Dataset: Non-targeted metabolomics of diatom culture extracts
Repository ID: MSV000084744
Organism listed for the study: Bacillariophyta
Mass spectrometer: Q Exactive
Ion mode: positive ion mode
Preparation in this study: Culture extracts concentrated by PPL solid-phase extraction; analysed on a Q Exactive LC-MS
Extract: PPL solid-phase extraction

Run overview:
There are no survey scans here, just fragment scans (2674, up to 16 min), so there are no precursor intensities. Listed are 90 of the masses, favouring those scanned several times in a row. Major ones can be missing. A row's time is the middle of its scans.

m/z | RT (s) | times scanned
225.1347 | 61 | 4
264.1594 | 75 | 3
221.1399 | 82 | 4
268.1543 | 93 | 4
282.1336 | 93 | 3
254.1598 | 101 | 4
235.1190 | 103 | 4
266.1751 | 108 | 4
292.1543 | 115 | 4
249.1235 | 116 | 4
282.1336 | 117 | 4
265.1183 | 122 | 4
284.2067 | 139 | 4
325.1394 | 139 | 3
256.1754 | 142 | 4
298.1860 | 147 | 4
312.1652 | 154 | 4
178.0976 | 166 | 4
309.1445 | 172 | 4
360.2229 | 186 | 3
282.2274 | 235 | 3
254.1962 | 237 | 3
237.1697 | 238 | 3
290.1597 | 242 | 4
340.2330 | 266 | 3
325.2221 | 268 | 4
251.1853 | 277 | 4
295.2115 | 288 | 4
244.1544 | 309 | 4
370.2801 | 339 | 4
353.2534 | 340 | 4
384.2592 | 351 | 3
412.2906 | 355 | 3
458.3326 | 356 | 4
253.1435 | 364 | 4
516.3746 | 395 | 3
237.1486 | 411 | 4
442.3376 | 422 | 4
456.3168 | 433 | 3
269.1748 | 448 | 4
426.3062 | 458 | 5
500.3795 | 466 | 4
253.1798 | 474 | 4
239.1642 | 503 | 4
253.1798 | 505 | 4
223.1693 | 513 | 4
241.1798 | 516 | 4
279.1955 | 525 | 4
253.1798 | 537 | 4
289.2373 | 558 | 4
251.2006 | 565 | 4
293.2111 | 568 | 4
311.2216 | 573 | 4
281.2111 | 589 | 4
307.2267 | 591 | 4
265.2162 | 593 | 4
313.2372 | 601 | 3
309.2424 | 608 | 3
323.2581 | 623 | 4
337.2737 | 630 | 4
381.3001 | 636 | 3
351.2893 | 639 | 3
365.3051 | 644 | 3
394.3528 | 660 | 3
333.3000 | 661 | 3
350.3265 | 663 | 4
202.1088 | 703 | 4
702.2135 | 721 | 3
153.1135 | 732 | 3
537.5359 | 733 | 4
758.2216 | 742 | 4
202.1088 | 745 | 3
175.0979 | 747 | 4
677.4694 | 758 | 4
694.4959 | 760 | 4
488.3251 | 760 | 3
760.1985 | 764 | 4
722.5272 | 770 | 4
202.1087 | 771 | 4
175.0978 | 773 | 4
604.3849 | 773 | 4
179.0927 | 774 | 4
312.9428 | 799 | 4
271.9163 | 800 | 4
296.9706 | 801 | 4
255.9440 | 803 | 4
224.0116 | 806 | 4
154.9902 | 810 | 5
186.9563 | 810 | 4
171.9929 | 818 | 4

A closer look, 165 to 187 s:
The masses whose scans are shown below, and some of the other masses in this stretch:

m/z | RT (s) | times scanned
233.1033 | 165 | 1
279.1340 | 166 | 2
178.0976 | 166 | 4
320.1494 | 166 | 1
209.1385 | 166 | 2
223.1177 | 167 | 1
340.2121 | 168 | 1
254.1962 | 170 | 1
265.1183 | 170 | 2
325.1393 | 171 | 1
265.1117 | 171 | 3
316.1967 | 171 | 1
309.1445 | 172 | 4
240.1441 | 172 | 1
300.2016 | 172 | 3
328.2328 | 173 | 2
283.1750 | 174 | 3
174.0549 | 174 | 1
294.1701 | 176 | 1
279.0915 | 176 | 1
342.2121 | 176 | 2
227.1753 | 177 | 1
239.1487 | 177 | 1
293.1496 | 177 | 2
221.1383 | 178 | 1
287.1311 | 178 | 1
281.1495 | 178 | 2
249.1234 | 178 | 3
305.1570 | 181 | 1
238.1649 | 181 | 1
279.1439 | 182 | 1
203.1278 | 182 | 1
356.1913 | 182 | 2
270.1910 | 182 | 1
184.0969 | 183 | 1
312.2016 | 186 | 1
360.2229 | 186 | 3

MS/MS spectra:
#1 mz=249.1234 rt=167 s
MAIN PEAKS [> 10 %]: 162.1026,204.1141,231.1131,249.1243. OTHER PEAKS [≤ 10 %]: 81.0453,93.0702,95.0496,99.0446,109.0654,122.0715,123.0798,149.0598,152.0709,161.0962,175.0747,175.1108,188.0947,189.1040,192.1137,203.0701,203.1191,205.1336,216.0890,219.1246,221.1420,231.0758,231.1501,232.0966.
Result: Composition C13H17N2O3+; not identified further. Estimated probability 0.97.
Peaks:
  249.1243 = C13H17N2O3+ (precursor)
  232.0966 = C13H14NO3+ loss of NH3
  231.1131 = C13H15N2O2+ loss of H2O
  203.1191 = C12H15N2O+ loss of CH2O2

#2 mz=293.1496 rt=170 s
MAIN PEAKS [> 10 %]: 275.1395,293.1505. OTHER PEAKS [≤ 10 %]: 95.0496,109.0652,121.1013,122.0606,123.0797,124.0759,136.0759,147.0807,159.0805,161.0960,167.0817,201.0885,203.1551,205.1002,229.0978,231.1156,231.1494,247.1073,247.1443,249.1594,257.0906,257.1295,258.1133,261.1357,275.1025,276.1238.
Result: Composition C15H21N2O4+; not identified further. Estimated probability 0.99.
Peaks:
  293.1505 = C15H21N2O4+ (precursor)
  276.1238 = C15H18NO4+ loss of NH3
  275.1395 = C15H19N2O3+ loss of H2O
  258.1133 = C15H16NO3+ loss of H2O + NH3
  257.1295 = C15H17N2O2+ loss of 2 H2O
  247.1443 = C14H19N2O2+ loss of CH2O2
  231.1494 = C14H19N2O+ loss of CH2O3
  229.0978 = C13H13N2O2+
  203.1551 = C13H19N2+ loss of C2H2O4
  201.0885 = C8H13N2O4+ loss of C7H8
  167.0817 = C8H11N2O2+
  161.0960 = C11H13O+
  159.0805 = C11H11O+
  147.0807 = C10H11O+
  136.0759 = C8H10NO+
  124.0759 = C7H10NO+
  122.0606 = C7H8NO+
  109.0652 = C7H9O+
  95.0496 = C6H7O+

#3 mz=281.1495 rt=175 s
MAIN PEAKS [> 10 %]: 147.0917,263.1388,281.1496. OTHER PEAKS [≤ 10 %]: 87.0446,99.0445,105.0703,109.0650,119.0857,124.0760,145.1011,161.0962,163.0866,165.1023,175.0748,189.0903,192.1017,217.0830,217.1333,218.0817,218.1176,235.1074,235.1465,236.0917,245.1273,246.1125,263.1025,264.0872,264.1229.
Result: Composition C14H21N2O4+; not identified further. Estimated probability 0.94.
Peaks:
  281.1496 = C14H21N2O4+ (precursor)
  246.1125 = C14H16NO3+ loss of H2O + NH3
  236.0917 = C12H14NO4+ loss of C2H7N
  218.1176 = C13H16NO2+ loss of CH5NO2
  218.0817 = C12H12NO3+
  217.1333 = C13H17N2O+ loss of CH2O2 + H2O
  192.1017 = C11H14NO2+ loss of C3H7NO2
  165.1023 = C9H13N2O+
  163.0866 = C9H11N2O+
  161.0962 = C11H13O+
  147.0917 = C9H11N2+
  145.1011 = C11H13+
  124.0760 = C7H10NO+
  119.0857 = C9H11+
  109.0650 = C7H9O+
  105.0703 = C8H9+
  99.0445 = C5H7O2+
  87.0446 = C4H7O2+

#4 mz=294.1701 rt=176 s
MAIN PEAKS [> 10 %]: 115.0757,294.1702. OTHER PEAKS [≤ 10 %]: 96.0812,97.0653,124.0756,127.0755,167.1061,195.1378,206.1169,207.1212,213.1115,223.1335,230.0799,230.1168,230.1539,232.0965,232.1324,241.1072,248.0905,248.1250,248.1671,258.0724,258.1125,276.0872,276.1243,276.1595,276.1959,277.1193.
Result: Composition C16H24NO4+; not identified further.

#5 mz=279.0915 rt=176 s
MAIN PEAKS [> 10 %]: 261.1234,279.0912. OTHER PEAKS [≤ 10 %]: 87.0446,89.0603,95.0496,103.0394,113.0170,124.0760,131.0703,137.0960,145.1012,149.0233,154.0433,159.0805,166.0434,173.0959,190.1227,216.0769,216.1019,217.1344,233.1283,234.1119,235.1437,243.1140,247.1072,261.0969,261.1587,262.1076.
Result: Fragments with one fitting formula: 159.0805 C11H11O+, 145.1012 C11H13+, 137.0960 C9H13O+, 131.0703 C6H11O3+, 124.0760 C7H10NO+, 103.0394 C4H7O3+, 95.0496 C6H7O+, 89.0603 C4H9O2+, 87.0446 C4H7O2+. Commonly read as 89.0603 (polyethylene glycol unit), though other structures fit. No confident formula. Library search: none.

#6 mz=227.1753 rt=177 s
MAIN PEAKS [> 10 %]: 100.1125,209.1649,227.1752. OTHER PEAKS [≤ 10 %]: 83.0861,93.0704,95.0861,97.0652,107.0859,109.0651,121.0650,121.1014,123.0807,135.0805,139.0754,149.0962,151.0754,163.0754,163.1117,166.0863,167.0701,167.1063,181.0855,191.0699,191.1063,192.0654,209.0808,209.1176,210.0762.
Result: Composition C12H23N2O2+; not identified further. Estimated probability 1.00.
Peaks:
  227.1752 = C12H23N2O2+ (precursor)
  209.1649 = C12H21N2O+ loss of H2O
  135.0805 = C9H11O+
  100.1125 = C6H14N+
  83.0861 = C6H11+

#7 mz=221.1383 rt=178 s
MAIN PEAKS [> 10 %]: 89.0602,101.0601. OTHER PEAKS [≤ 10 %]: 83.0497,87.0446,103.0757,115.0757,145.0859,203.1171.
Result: C10H21O5+; most likely C10H20O5 as [M+H]+. No structure assigned. Estimated probability 0.94.
Peaks:
  103.0757 = C5H11O2+
  101.0601 = C5H9O2+
  89.0602 = C4H9O2+
Structure candidates for C10H20O5 [M+H]+, most likely first:
  2-[2-(2-methoxyethoxy)ethoxy]ethyl propanoate, CCC(=O)OCCOCCOCCOC, p=0.07
  1-[2-[2-(2-methoxyethoxy)ethoxy]ethoxy]propan-2-one, COCCOCCOCCOCC(C)=O (in silico), p=0.05
  other, p=0.88

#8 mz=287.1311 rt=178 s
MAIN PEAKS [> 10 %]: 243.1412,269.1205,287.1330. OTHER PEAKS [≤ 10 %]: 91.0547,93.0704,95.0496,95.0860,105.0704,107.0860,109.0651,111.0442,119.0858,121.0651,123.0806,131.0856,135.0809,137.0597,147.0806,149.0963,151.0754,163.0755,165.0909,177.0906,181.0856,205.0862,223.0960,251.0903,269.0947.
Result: Best ion formula, uncertain: C14H23O4S+.

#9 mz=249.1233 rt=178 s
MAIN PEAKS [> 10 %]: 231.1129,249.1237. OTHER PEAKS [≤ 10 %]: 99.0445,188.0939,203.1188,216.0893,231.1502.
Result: C13H17N2O3+; most likely C13H16N2O3 as [M+H]+. No structure assigned. Estimated probability 0.90.
Peaks:
  249.1237 = C13H17N2O3+ (precursor)
  231.1129 = C13H15N2O2+ loss of H2O
  203.1188 = C12H15N2O+ loss of CH2O2
Structure candidates for C13H16N2O3 [M+H]+, most likely first:
  Cc1c(N)c(O)c2c(C)c3n(c2c1O)CCC3O, p=0.05
  Cc1c(CO)c2c(n1C)C(=O)C=C(N(C)C)C2=O, p=0.05
  CC1=C(N2CC2)C(=O)C(CCO)=C(N2CC2)C1=O, p=0.03
  other, p=0.87

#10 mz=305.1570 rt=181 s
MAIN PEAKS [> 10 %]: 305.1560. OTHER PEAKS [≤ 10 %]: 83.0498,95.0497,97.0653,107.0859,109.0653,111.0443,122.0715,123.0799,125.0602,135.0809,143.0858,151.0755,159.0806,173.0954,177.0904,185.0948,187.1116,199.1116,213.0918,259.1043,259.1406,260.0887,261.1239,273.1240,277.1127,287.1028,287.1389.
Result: Fragments with one fitting formula: 159.0806 C11H11O+, 143.0858 C11H11+, 135.0809 C9H11O+, 125.0602 C7H9O2+, 122.0715 C6H8N3+, 111.0443 C6H7O2+, 109.0653 C7H9O+, 107.0859 C8H11+, 97.0653 C6H9O+, 95.0497 C6H7O+, 83.0498 C5H7O+. No confident formula. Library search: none.

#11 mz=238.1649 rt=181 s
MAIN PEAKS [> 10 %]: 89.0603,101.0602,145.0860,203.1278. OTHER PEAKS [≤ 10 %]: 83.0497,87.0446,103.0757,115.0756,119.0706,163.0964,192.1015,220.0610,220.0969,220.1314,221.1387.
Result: Elutes with scan 7, and the two masses fit one molecule, C10H20O5, as [M+H]+ there and [M+NH4]+ here. That would make the ion C10H24NO5+.
Peaks:
  203.1278 = C10H19O4+ loss of H2O + NH3
  145.0860 = C7H13O3+
  115.0756 = C6H11O2+
  103.0757 = C5H11O2+
  101.0602 = C5H9O2+
  89.0603 = C4H9O2+
  87.0446 = C4H7O2+

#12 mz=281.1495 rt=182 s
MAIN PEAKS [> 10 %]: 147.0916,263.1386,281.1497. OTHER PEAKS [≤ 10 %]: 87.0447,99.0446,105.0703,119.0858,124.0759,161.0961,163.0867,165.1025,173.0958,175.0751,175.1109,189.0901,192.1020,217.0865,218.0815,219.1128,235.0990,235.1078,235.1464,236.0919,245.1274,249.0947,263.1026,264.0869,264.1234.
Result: Composition C14H21N2O4+; not identified further. Estimated probability 0.94.
Peaks:
  281.1497 = C14H21N2O4+ (precursor)
  264.1234 = C14H18NO4+ loss of NH3
  236.0919 = C12H14NO4+ loss of C2H7N
  235.1078 = C12H15N2O3+ loss of C2H6O
  219.1128 = C12H15N2O2+ loss of C2H6O2
  218.0815 = C12H12NO3+
  217.0865 = C13H13O3+
  192.1020 = C11H14NO2+ loss of C3H7NO2
  175.0751 = C11H11O2+
  173.0958 = C12H13O+
  165.1025 = C9H13N2O+
  163.0867 = C9H11N2O+
  161.0961 = C11H13O+
  147.0916 = C9H11N2+
  124.0759 = C7H10NO+
  119.0858 = C9H11+
  105.0703 = C8H9+
  99.0446 = C5H7O2+
  87.0447 = C4H7O2+

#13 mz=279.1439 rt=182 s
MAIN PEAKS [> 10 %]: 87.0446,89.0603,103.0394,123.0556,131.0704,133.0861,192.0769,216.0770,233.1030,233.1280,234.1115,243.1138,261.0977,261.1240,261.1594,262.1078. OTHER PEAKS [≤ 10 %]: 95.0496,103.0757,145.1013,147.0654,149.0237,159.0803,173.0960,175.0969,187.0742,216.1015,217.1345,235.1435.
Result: Losses from the precursor: C2H6O to 233.1030, C6H10O4 to 133.0861. Fragments with one fitting formula: 147.0654 C6H11O4+, 133.0861 C6H13O3+, 131.0704 C6H11O3+, 123.0556 C6H7N2O+, 103.0757 C5H11O2+, 103.0394 C4H7O3+, 89.0603 C4H9O2+, 87.0446 C4H7O2+. Commonly read as 89.0603 (polyethylene glycol unit), though other structures fit. No confident formula. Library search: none.

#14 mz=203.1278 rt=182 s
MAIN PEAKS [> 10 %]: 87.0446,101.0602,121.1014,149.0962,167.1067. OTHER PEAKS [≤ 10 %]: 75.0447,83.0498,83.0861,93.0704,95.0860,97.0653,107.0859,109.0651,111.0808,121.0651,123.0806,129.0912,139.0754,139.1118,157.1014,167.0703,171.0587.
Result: Composition C10H19O4+; not identified further. Estimated probability 1.00.
Peaks:
  167.1067 = C10H15O2+ loss of 2 H2O
  149.0962 = C10H13O+ loss of 3 H2O
  139.0754 = C8H11O2+
  129.0912 = C7H13O2+ loss of C3H6O2
  111.0808 = C7H11O+ loss of C3H8O3
  107.0859 = C8H11+
  101.0602 = C5H9O2+
  97.0653 = C6H9O+
  95.0860 = C7H11+
  93.0704 = C7H9+
  87.0446 = C4H7O2+
  83.0861 = C6H11+
  83.0498 = C5H7O+
  75.0447 = C3H7O2+

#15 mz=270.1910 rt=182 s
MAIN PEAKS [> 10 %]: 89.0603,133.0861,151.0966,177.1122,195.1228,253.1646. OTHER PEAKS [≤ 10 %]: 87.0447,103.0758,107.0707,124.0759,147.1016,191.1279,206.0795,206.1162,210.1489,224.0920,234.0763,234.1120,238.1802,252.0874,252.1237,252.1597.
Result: C11H28NO6+; most likely C11H24O6 as [M+NH4]+. No structure assigned. Estimated probability 0.97.
Peaks:
  253.1646 = C11H25O6+ loss of NH3
  195.1228 = C8H19O5+ loss of C3H9NO
  177.1122 = C8H17O4+
  151.0966 = C6H15O4+
  147.1016 = C7H15O3+
  133.0861 = C6H13O3+
  103.0758 = C5H11O2+
  89.0603 = C4H9O2+
Structure candidates for C11H24O6 [M+NH4]+, most likely first:
  CC(CO)OCCOCCOCCOCCO (in silico), p=0.10
  CC(O)COCCOCCOCCOCCO, p=0.10
  2,5,8,11,14-Pentaoxahexadecan-16-ol, COCCOCCOCCOCCOCCO, p=0.07
  other, p=0.73

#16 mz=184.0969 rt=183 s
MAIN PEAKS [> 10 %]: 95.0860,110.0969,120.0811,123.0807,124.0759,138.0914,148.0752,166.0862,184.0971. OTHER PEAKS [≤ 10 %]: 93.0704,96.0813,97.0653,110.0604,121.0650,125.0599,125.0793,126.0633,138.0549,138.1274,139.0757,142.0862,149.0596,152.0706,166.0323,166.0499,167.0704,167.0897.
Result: C9H14NO3+; most likely C9H13NO3 as [M+H]+. No structure assigned. Estimated probability 0.72.
Peaks:
  184.0971 = C9H14NO3+ (precursor)
  167.0704 = C9H11O3+ loss of NH3
  166.0862 = C9H12NO2+ loss of H2O
  149.0596 = C9H9O2+ loss of H2O + NH3
  148.0752 = C9H10NO+ loss of 2 H2O
  142.0862 = C7H12NO2+ loss of C2H2O
  139.0757 = C8H11O2+ loss of CH3NO
  138.0914 = C8H12NO+ loss of CH2O2
  125.0599 = C7H9O2+ loss of C2H5NO
  124.0759 = C7H10NO+ loss of C2H4O2
  121.0650 = C8H9O+ loss of CH5NO2
  120.0811 = C8H10N+ loss of CH2O2 + H2O
  110.0969 = C7H12N+ loss of C2H2O3
  110.0604 = C6H8NO+ loss of C3H6O2
  96.0813 = C6H10N+ loss of C3H4O3
  95.0860 = C7H11+ loss of C2H3NO3
  93.0704 = C7H9+ loss of C2H5NO3

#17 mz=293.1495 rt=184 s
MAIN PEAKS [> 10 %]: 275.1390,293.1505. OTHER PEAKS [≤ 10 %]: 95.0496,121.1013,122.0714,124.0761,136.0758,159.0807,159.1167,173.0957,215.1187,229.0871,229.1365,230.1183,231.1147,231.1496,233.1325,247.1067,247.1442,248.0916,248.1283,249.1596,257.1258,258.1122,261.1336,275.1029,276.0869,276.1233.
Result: Composition C15H21N2O4+; not identified further. Estimated probability 1.00.
Peaks:
  293.1505 = C15H21N2O4+ (precursor)
  276.1233 = C15H18NO4+ loss of NH3
  275.1390 = C15H19N2O3+ loss of H2O
  249.1596 = C14H21N2O2+ loss of CO2
  248.1283 = C14H18NO3+ loss of CH3NO
  248.0916 = C13H14NO4+ loss of C2H7N
  247.1442 = C14H19N2O2+ loss of CH2O2
  231.1496 = C14H19N2O+ loss of CH2O3
  230.1183 = C14H16NO2+ loss of CH5NO2
  229.0871 = C14H13O3+
  173.0957 = C12H13O+
  159.0807 = C11H11O+
  136.0758 = C8H10NO+
  124.0761 = C7H10NO+

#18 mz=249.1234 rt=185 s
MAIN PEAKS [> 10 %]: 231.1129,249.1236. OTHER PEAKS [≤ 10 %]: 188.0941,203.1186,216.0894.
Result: C13H17N2O3+; most likely C13H16N2O3 as [M+H]+. No structure assigned. Estimated probability 0.90.
Peaks:
  249.1236 = C13H17N2O3+ (precursor)
  231.1129 = C13H15N2O2+ loss of H2O
  203.1186 = C12H15N2O+ loss of CH2O2
Structure candidates for C13H16N2O3 [M+H]+, most likely first:
  Cc1c(N)c(O)c2c(C)c3n(c2c1O)CCC3O, p=0.05
  Cc1c(CO)c2c(n1C)C(=O)C=C(N(C)C)C2=O, p=0.05
  CC1=C(N2CC2)C(=O)C(CCO)=C(N2CC2)C1=O, p=0.03
  other, p=0.87

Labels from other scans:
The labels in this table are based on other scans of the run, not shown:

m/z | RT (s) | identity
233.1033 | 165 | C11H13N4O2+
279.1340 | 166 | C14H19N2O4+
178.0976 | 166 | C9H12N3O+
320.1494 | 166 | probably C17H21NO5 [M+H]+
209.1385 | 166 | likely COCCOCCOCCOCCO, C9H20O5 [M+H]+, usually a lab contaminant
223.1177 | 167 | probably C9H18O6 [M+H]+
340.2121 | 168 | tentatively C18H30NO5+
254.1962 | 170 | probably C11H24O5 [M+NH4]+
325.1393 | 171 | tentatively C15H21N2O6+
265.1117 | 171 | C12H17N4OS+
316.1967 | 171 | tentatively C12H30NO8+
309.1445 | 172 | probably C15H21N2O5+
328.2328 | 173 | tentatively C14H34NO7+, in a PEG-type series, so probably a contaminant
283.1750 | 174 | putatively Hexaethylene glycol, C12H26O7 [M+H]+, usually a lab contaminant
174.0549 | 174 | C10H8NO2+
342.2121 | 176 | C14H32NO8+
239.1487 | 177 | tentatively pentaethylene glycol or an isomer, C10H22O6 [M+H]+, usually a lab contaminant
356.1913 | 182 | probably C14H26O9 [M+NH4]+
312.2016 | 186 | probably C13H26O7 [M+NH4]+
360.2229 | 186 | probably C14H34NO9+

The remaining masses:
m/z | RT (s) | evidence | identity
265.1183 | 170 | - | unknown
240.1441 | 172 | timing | probably [M+NH4]+ of the molecule that gives 223.1177 (C9H18O6)
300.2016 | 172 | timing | probably [M+NH4]+ of the molecule that gives 283.1750 (putatively Hexaethylene glycol), usually a lab contaminant
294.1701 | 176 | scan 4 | probably C16H24NO4+
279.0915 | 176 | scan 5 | unknown
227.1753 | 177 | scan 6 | C12H23N2O2+
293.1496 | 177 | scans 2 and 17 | C15H21N2O4+
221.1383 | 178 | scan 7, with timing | probably [M+H]+ of the molecule that gives 238.1649 (C10H20O5)
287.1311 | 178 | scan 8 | tentatively C14H23O4S+
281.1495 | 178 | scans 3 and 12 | C14H21N2O4+
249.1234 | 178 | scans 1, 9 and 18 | probably C13H16N2O3 [M+H]+
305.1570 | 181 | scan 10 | unknown
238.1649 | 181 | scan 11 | probably C10H20O5 [M+NH4]+
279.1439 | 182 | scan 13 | unknown
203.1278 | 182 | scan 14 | C10H19O4+
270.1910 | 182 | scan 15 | probably C11H24O6 [M+NH4]+
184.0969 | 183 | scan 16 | probably C9H13NO3 [M+H]+

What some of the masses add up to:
- At 167 s, 2 masses probably come from one molecule, C9H18O6: 223.1177 [M+H]+ and 240.1441 [M+NH4]+.
- At 174 s, 2 masses probably come from one molecule, putatively Hexaethylene glycol (C12H26O7), usually a lab contaminant: 283.1750 [M+H]+ and 300.2016 [M+NH4]+.
- At 181 s, 2 masses probably come from one molecule, C10H20O5: 238.1649 [M+NH4]+ and 221.1383 [M+H]+.